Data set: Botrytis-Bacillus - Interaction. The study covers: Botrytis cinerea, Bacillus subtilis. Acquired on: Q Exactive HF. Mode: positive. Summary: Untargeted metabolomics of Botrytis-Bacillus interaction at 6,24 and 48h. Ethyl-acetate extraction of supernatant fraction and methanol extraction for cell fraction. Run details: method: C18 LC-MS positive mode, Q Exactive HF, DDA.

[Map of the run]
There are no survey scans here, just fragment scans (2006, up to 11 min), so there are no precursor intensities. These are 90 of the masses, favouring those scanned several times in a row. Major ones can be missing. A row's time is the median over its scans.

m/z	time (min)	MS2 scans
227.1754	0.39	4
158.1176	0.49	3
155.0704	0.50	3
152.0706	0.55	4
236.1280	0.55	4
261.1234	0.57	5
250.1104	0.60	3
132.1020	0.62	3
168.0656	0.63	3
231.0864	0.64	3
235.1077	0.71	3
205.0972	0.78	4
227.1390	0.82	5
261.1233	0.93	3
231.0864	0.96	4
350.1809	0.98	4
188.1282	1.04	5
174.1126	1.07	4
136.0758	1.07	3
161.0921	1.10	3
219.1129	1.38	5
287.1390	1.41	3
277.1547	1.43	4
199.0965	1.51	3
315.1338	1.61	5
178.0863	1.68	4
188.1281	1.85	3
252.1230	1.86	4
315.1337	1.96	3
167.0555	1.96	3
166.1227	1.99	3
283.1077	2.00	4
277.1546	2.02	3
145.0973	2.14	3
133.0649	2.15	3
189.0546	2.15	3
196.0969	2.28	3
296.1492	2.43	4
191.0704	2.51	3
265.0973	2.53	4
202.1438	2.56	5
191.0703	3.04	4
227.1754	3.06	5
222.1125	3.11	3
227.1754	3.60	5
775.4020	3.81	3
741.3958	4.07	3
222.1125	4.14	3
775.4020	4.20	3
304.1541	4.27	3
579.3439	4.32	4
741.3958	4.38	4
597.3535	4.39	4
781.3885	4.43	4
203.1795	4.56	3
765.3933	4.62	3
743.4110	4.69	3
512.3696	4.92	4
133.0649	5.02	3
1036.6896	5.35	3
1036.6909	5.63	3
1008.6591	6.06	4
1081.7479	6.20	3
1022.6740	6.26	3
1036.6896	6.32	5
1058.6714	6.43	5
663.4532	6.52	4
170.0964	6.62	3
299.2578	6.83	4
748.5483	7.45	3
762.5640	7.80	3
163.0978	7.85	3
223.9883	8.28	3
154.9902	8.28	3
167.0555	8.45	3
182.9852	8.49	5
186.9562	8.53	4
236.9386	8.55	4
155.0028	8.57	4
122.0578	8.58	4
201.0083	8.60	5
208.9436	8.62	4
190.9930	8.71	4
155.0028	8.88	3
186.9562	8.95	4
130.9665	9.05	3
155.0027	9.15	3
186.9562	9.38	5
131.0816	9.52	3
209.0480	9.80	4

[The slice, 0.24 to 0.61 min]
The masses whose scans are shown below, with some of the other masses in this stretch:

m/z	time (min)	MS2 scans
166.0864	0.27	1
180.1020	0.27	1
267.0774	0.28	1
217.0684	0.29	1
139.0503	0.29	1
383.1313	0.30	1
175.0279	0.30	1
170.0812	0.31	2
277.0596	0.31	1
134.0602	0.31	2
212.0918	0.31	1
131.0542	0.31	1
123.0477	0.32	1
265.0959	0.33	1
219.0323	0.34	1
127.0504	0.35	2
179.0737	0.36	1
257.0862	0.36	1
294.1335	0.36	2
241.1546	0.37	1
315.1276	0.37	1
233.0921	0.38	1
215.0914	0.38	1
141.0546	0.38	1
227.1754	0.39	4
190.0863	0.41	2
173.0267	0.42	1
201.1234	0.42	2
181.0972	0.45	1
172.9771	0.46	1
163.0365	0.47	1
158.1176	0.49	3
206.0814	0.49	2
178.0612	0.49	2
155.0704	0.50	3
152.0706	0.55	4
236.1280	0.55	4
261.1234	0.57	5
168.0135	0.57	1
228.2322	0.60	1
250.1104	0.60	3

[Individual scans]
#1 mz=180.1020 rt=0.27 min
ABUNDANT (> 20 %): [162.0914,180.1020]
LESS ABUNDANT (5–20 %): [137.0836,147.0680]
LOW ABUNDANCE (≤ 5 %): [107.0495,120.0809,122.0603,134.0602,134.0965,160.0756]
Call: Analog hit: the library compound | CCCNc1ccc(OC)cc1 | [M+H]+ | delta +13.9793 | +O -H2. So [M+H]+ of C10H13NO2. Treat the relationship as a lead only.
Assigned peaks:
- 120.0809 = C8H10N+ loss of C2H4O2
- 134.0602 = C8H8NO+ loss of C2H6O
- 137.0836 = C8H11NO+•
- 147.0680 = C9H9NO+•
- 162.0914 = C10H12NO+ loss of H2O
- 180.1020 = C10H14NO2+ (precursor)

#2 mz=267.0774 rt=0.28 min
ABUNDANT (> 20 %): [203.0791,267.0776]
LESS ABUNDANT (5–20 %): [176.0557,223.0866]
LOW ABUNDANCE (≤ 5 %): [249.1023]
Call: Likely formula C10H16N2O3S ([M+Na]+, ion C10H16N2NaO3S+). Another ion of the same compound would help confirm this. Estimated probability 0.93.
Assigned peaks:
- 176.0557 = C7H9N2NaO2+•
- 203.0791 = C9H12N2NaO2+ loss of CH4OS
- 267.0776 = C10H16N2NaO3S+ (precursor)

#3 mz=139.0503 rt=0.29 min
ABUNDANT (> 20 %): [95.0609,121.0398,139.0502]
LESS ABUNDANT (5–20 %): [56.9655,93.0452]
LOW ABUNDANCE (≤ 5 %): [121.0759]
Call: Urocanic acid, C6H6N2O2, [M+H]+, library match (level 2). SMILES O=C(O)C=Cc1c[nH]cn1.
Assigned peaks:
- 93.0452 = C5H5N2+ loss of CH2O2
- 95.0609 = C5H7N2+ loss of CO2
- 121.0398 = C6H5N2O+ loss of H2O
- 139.0502 = C6H7N2O2+ (precursor)

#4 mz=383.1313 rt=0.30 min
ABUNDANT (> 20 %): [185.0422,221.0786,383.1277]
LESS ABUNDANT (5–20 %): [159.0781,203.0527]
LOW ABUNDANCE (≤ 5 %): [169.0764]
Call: Likely formula C16H24O9 ([M+Na]+, ion C16H24NaO9+). Estimated probability 0.99.
Assigned peaks:
- 159.0781 = C9H12NaO+
- 185.0422 = C6H10NaO5+ loss of C10H14O4
- 203.0527 = C6H12NaO6+ loss of C10H12O3
- 221.0786 = C10H14NaO4+ loss of C6H10O5
- 383.1277 = C16H24NaO9+ (precursor)
Candidates for C16H24O9 [M+Na]+, with the chance of each:
- Deoxyloganic acid (Not validated), CC1CCC2C(C(=O)O)=COC(OC3OC(CO)C(O)C(O)C3O)C12 0.10
- not listed 0.90

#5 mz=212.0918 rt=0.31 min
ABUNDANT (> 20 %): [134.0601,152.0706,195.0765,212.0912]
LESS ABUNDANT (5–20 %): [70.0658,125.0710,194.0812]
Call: Likely formula C10H13NO4 ([M+H]+, ion C10H14NO4+). Estimated probability 0.97.
Assigned peaks:
- 70.0658 = C4H8N+ loss of C6H6O4
- 134.0601 = C8H8NO+ loss of C2H6O3
- 152.0706 = C8H10NO2+ loss of C2H4O2
- 194.0812 = C10H12NO3+ loss of H2O
- 212.0912 = C10H14NO4+ (precursor)
Candidates for C10H13NO4 [M+H]+, with the chance of each:
- CC(=O)OCc1c(CO)cnc(C)c1O 0.08
- CC(=O)OCc1cnc(C)c(O)c1CO (in silico) 0.03
- not listed 0.89

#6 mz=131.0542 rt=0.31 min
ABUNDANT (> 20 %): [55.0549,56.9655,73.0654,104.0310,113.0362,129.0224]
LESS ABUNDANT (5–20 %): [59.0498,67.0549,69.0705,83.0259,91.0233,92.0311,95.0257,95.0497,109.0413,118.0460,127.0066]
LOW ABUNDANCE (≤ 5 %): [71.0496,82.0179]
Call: By mass alone: 73.0654 C4H9O+, 69.0705 C5H9+, 67.0549 C5H7+, 59.0498 C3H7O+. Formula: undetermined. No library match.

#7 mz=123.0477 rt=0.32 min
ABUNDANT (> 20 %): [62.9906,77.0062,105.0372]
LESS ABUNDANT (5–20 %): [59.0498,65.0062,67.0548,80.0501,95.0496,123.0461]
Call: Likely formula C4H10O2S ([M+H]+, ion C4H11O2S+). Estimated probability 0.93.
Assigned peaks:
- 59.0498 = C3H7O+ loss of CH4OS
- 62.9906 = CH3OS+ loss of C3H8O
- 65.0062 = CH5OS+ loss of C3H6O
- 77.0062 = C2H5OS+ loss of C2H6O
- 105.0372 = C4H9OS+ loss of H2O
Candidates for C4H10O2S [M+H]+, with the chance of each:
- 3-methylsulfinylpropan-1-ol, C[S+]([O-])CCCO (in silico) 0.09
- Thiodiglycol, OCCSCCO 0.03
- not listed 0.88

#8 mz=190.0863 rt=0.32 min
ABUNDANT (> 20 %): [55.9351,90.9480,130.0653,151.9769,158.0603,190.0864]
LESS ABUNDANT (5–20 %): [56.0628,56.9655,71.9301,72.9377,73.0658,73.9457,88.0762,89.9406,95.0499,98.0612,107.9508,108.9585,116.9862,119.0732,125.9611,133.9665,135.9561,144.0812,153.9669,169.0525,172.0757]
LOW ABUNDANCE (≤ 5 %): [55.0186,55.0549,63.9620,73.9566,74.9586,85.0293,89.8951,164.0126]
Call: Likely formula C11H11NO2 ([M+H]+, ion C11H12NO2+).

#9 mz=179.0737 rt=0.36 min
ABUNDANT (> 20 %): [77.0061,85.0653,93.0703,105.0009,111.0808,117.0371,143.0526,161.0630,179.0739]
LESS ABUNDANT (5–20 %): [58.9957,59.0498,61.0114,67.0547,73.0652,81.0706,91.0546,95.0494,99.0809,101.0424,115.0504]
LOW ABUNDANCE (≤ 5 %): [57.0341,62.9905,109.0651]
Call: Likely formula C7H14O3S ([M+H]+, ion C7H15O3S+). Estimated probability 0.70.
Assigned peaks:
- 57.0341 = C3H5O+ loss of C4H10O2S
- 58.9957 = C2H3S+ loss of C5H12O3
- 59.0498 = C3H7O+ loss of C4H8O2S
- 61.0114 = C2H5S+ loss of C5H10O3
- 62.9905 = CH3OS+ loss of C6H12O2
- 67.0547 = C5H7+
- 73.0652 = C4H9O+ loss of C3H6O2S
- 77.0061 = C2H5OS+ loss of C5H10O2
- 81.0706 = C6H9+
- 85.0653 = C5H9O+ loss of C2H6O2S
- 91.0546 = C7H7+
- 93.0703 = C7H9+
- 95.0494 = C6H7O+
- 99.0809 = C6H11O+ loss of CH4O2S
- 101.0424 = C5H9S+ loss of C2H6O3
- 105.0009 = C3H5O2S+ loss of C4H10O
- 109.0651 = C7H9O+
- 111.0808 = C7H11O+
- 117.0371 = C5H9OS+ loss of C2H6O2
- 143.0526 = C7H11OS+ loss of 2 H2O
- 161.0630 = C7H13O2S+ loss of H2O
- 179.0739 = C7H15O3S+ (precursor)

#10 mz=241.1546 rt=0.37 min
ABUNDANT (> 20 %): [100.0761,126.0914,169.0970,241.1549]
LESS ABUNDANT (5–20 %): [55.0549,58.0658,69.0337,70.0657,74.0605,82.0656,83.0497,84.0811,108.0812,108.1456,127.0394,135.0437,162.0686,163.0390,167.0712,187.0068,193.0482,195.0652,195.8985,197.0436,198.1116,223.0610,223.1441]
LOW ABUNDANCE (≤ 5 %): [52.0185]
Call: Ion formula C12H21N2O3+; adduct and structure open. Estimated probability 0.99.
Assigned peaks:
- 52.0185 = C3H2N+ loss of C9H19NO3
- 55.0549 = C4H7+ loss of C8H14N2O3
- 58.0658 = C3H8N+ loss of C9H13NO3
- 69.0337 = C4H5O+ loss of C8H16N2O2
- 70.0657 = C4H8N+ loss of C8H13NO3
- 74.0605 = C3H8NO+ loss of C9H13NO2
- 82.0656 = C5H8N+ loss of C7H13NO3
- 83.0497 = C5H7O+ loss of C7H14N2O2
- 84.0811 = C5H10N+ loss of C7H11NO3
- 100.0761 = C5H10NO+ loss of C7H11NO2
- 108.0812 = C7H10N+ loss of C5H11NO3
- 126.0914 = C7H12NO+ loss of C5H9NO2
- 127.0394 = C6H7O3+ loss of C6H14N2
- 167.0712 = C9H11O3+ loss of C3H10N2
- 169.0970 = C8H13N2O2+ loss of C4H8O
- 223.1441 = C12H19N2O2+ loss of H2O
- 241.1549 = C12H21N2O3+ (precursor)

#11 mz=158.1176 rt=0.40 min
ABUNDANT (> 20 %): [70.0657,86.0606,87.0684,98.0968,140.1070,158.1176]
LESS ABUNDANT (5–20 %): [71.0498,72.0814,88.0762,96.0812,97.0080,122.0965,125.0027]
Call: Likely formula C8H15NO2 ([M+H]+, ion C8H16NO2+). Estimated probability 0.77.
Assigned peaks:
- 70.0657 = C4H8N+ loss of C4H8O2
- 71.0498 = C4H7O+ loss of C4H9NO
- 72.0814 = C4H10N+ loss of C4H6O2
- 86.0606 = C4H8NO+ loss of C4H8O
- 88.0762 = C4H10NO+ loss of C4H6O
- 96.0812 = C6H10N+ loss of C2H6O2
- 98.0968 = C6H12N+ loss of C2H4O2
- 122.0965 = C8H12N+ loss of 2 H2O
- 140.1070 = C8H14NO+ loss of H2O
- 158.1176 = C8H16NO2+ (precursor)

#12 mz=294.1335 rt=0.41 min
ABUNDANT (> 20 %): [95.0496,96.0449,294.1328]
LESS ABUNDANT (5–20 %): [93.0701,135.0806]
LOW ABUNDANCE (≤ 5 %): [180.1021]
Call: Ion formula C15H20NO5+; adduct and structure open. Estimated probability 1.00.
Assigned peaks:
- 93.0701 = C7H9+
- 95.0496 = C6H7O+ loss of C9H13NO4
- 96.0449 = C5H6NO+ loss of C10H14O4
- 135.0806 = C9H11O+ loss of C6H9NO4
- 180.1021 = C10H14NO2+ loss of C5H6O3
- 294.1328 = C15H20NO5+ (precursor)

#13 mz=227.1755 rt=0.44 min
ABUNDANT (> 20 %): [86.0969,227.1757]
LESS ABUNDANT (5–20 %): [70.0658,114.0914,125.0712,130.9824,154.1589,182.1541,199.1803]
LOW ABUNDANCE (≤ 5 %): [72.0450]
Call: Ion formula C12H23N2O2+; adduct and structure open. Estimated probability 1.00.
Assigned peaks:
- 70.0658 = C4H8N+ loss of C8H15NO2
- 72.0450 = C3H6NO+ loss of C9H17NO
- 86.0969 = C5H12N+ loss of C7H11NO2
- 114.0914 = C6H12NO+ loss of C6H11NO
- 125.0712 = C6H9N2O+ loss of C6H14O
- 154.1589 = C10H20N+ loss of C2H3NO2
- 182.1541 = C11H20NO+ loss of CH3NO
- 199.1803 = C11H23N2O+ loss of CO
- 227.1757 = C12H23N2O2+ (precursor)

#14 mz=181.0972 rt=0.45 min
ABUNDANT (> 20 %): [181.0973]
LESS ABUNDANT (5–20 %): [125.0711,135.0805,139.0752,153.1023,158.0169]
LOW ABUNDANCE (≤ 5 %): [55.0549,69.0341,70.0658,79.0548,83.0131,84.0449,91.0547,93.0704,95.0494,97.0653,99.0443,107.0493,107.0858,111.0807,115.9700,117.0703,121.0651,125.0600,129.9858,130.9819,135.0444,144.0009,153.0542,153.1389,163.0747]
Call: Ion formula C9H13N2O2+; adduct and structure open. Estimated probability 0.93.
Assigned peaks:
- 55.0549 = C4H7+ loss of C5H6N2O2
- 69.0341 = C4H5O+ loss of C5H8N2O
- 70.0658 = C4H8N+ loss of C5H5NO2
- 79.0548 = C6H7+ loss of C3H6N2O2
- 83.0131 = C4H3O2+ loss of C5H10N2
- 84.0449 = C4H6NO+ loss of C5H7NO
- 91.0547 = C7H7+ loss of C2H6N2O2
- 93.0704 = C7H9+ loss of C2H4N2O2
- 95.0494 = C6H7O+ loss of C3H6N2O
- 97.0653 = C6H9O+ loss of C3H4N2O
- 99.0443 = C5H7O2+ loss of C4H6N2
- 107.0493 = C7H7O+ loss of C2H6N2O
- 107.0858 = C8H11+ loss of CH2N2O2
- 111.0807 = C7H11O+ loss of C2H2N2O
- 121.0651 = C8H9O+ loss of CH4N2O
- 125.0600 = C7H9O2+ loss of C2H4N2
- 125.0711 = C6H9N2O+ loss of C3H4O
- 135.0444 = C8H7O2+ loss of CH6N2
- 139.0752 = C8H11O2+ loss of CH2N2
- 153.1023 = C8H13N2O+ loss of CO
- 181.0973 = C9H13N2O2+ (precursor)

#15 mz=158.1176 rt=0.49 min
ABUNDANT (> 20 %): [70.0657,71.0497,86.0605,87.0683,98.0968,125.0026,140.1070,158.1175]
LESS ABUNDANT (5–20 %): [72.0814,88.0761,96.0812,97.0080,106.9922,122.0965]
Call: Likely formula C8H15NO2 ([M+H]+, ion C8H16NO2+). Estimated probability 0.77.
Assigned peaks:
- 70.0657 = C4H8N+ loss of C4H8O2
- 71.0497 = C4H7O+ loss of C4H9NO
- 72.0814 = C4H10N+ loss of C4H6O2
- 86.0605 = C4H8NO+ loss of C4H8O
- 88.0761 = C4H10NO+ loss of C4H6O
- 96.0812 = C6H10N+ loss of C2H6O2
- 98.0968 = C6H12N+ loss of C2H4O2
- 122.0965 = C8H12N+ loss of 2 H2O
- 140.1070 = C8H14NO+ loss of H2O
- 158.1175 = C8H16NO2+ (precursor)

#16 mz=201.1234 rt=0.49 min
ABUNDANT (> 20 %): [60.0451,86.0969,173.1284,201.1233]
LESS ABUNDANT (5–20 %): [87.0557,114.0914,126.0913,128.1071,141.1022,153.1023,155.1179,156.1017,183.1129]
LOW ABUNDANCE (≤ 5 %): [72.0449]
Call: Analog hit: Serylleucine | CC(C)CC(NC(=O)C(N)CO)C(=O)O | [M+H]+ | delta -18.0106 | -H2O. Ion formula C9H17N2O3+. The formula is firmer than the structure.
Assigned peaks:
- 60.0451 = C2H6NO+ loss of C7H11NO2
- 86.0969 = C5H12N+ loss of C4H5NO3
- 87.0557 = C3H7N2O+ loss of C6H10O2
- 114.0914 = C6H12NO+ loss of C3H5NO2
- 126.0913 = C7H12NO+ loss of C2H5NO2
- 128.1071 = C7H14NO+ loss of C2H3NO2
- 155.1179 = C8H15N2O+ loss of CH2O2
- 173.1284 = C8H17N2O2+ loss of CO
- 183.1129 = C9H15N2O2+ loss of H2O
- 201.1233 = C9H17N2O3+ (precursor)

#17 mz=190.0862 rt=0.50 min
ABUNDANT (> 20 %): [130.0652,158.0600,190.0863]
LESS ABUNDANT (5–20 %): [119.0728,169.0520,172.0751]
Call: Likely formula C11H11NO2 ([M+H]+, ion C11H12NO2+). Estimated probability 0.94.
Assigned peaks:
- 119.0728 = C8H9N+•
- 130.0652 = C9H8N+ loss of C2H4O2
- 158.0600 = C10H8NO+ loss of CH4O
- 172.0751 = C11H10NO+ loss of H2O
- 190.0863 = C11H12NO2+ (precursor)
Candidates for C11H11NO2 [M+H]+, with the chance of each:
- Indole-3-propionic acid, O=C(O)CCc1c[nH]c2ccccc12 0.14
- not listed 0.86

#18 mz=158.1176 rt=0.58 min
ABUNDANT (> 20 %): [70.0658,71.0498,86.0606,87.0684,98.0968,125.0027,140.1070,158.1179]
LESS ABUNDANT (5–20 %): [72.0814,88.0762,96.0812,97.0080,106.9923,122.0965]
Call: Likely formula C8H15NO2 ([M+H]+, ion C8H16NO2+). Estimated probability 0.77.
Assigned peaks:
- 70.0658 = C4H8N+ loss of C4H8O2
- 71.0498 = C4H7O+ loss of C4H9NO
- 72.0814 = C4H10N+ loss of C4H6O2
- 86.0606 = C4H8NO+ loss of C4H8O
- 88.0762 = C4H10NO+ loss of C4H6O
- 96.0812 = C6H10N+ loss of C2H6O2
- 98.0968 = C6H12N+ loss of C2H4O2
- 122.0965 = C8H12N+ loss of 2 H2O
- 140.1070 = C8H14NO+ loss of H2O
- 158.1179 = C8H16NO2+ (precursor)

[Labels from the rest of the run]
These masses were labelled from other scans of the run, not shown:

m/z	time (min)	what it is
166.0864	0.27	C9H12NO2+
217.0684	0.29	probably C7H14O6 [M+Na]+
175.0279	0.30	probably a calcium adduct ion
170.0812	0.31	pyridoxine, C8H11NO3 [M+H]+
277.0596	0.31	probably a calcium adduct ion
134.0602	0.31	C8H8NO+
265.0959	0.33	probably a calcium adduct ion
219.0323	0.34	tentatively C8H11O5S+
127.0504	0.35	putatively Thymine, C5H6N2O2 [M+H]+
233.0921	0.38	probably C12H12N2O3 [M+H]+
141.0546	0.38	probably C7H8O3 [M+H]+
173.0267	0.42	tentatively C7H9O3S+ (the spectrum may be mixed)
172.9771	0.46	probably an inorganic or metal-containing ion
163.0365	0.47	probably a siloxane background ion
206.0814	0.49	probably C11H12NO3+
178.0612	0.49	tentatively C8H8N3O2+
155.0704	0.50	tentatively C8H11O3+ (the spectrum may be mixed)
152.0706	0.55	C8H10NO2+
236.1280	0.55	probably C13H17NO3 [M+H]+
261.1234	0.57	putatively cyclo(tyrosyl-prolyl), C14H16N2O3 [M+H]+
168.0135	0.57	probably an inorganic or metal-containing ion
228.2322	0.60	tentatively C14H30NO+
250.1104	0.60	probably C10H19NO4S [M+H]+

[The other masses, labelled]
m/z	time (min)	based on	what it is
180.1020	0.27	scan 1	probably C10H13NO2 [M+H]+
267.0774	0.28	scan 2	probably C10H16N2O3S [M+Na]+
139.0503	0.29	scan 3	putatively Urocanic acid, C6H6N2O2 [M+H]+
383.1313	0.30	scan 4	probably C16H24O9 [M+Na]+
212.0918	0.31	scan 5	probably C10H13NO4 [M+H]+
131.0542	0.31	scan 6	unknown
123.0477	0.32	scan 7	probably C4H10O2S [M+H]+
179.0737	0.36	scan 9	probably C7H14O3S [M+H]+
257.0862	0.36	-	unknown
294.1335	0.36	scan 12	C15H20NO5+
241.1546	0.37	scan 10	C12H21N2O3+
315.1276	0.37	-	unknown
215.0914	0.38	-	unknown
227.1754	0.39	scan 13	C12H23N2O2+
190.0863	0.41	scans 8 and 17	probably C11H11NO2 [M+H]+
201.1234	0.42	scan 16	C9H17N2O3+
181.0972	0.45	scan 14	C9H13N2O2+
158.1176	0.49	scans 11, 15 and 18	probably C8H15NO2 [M+H]+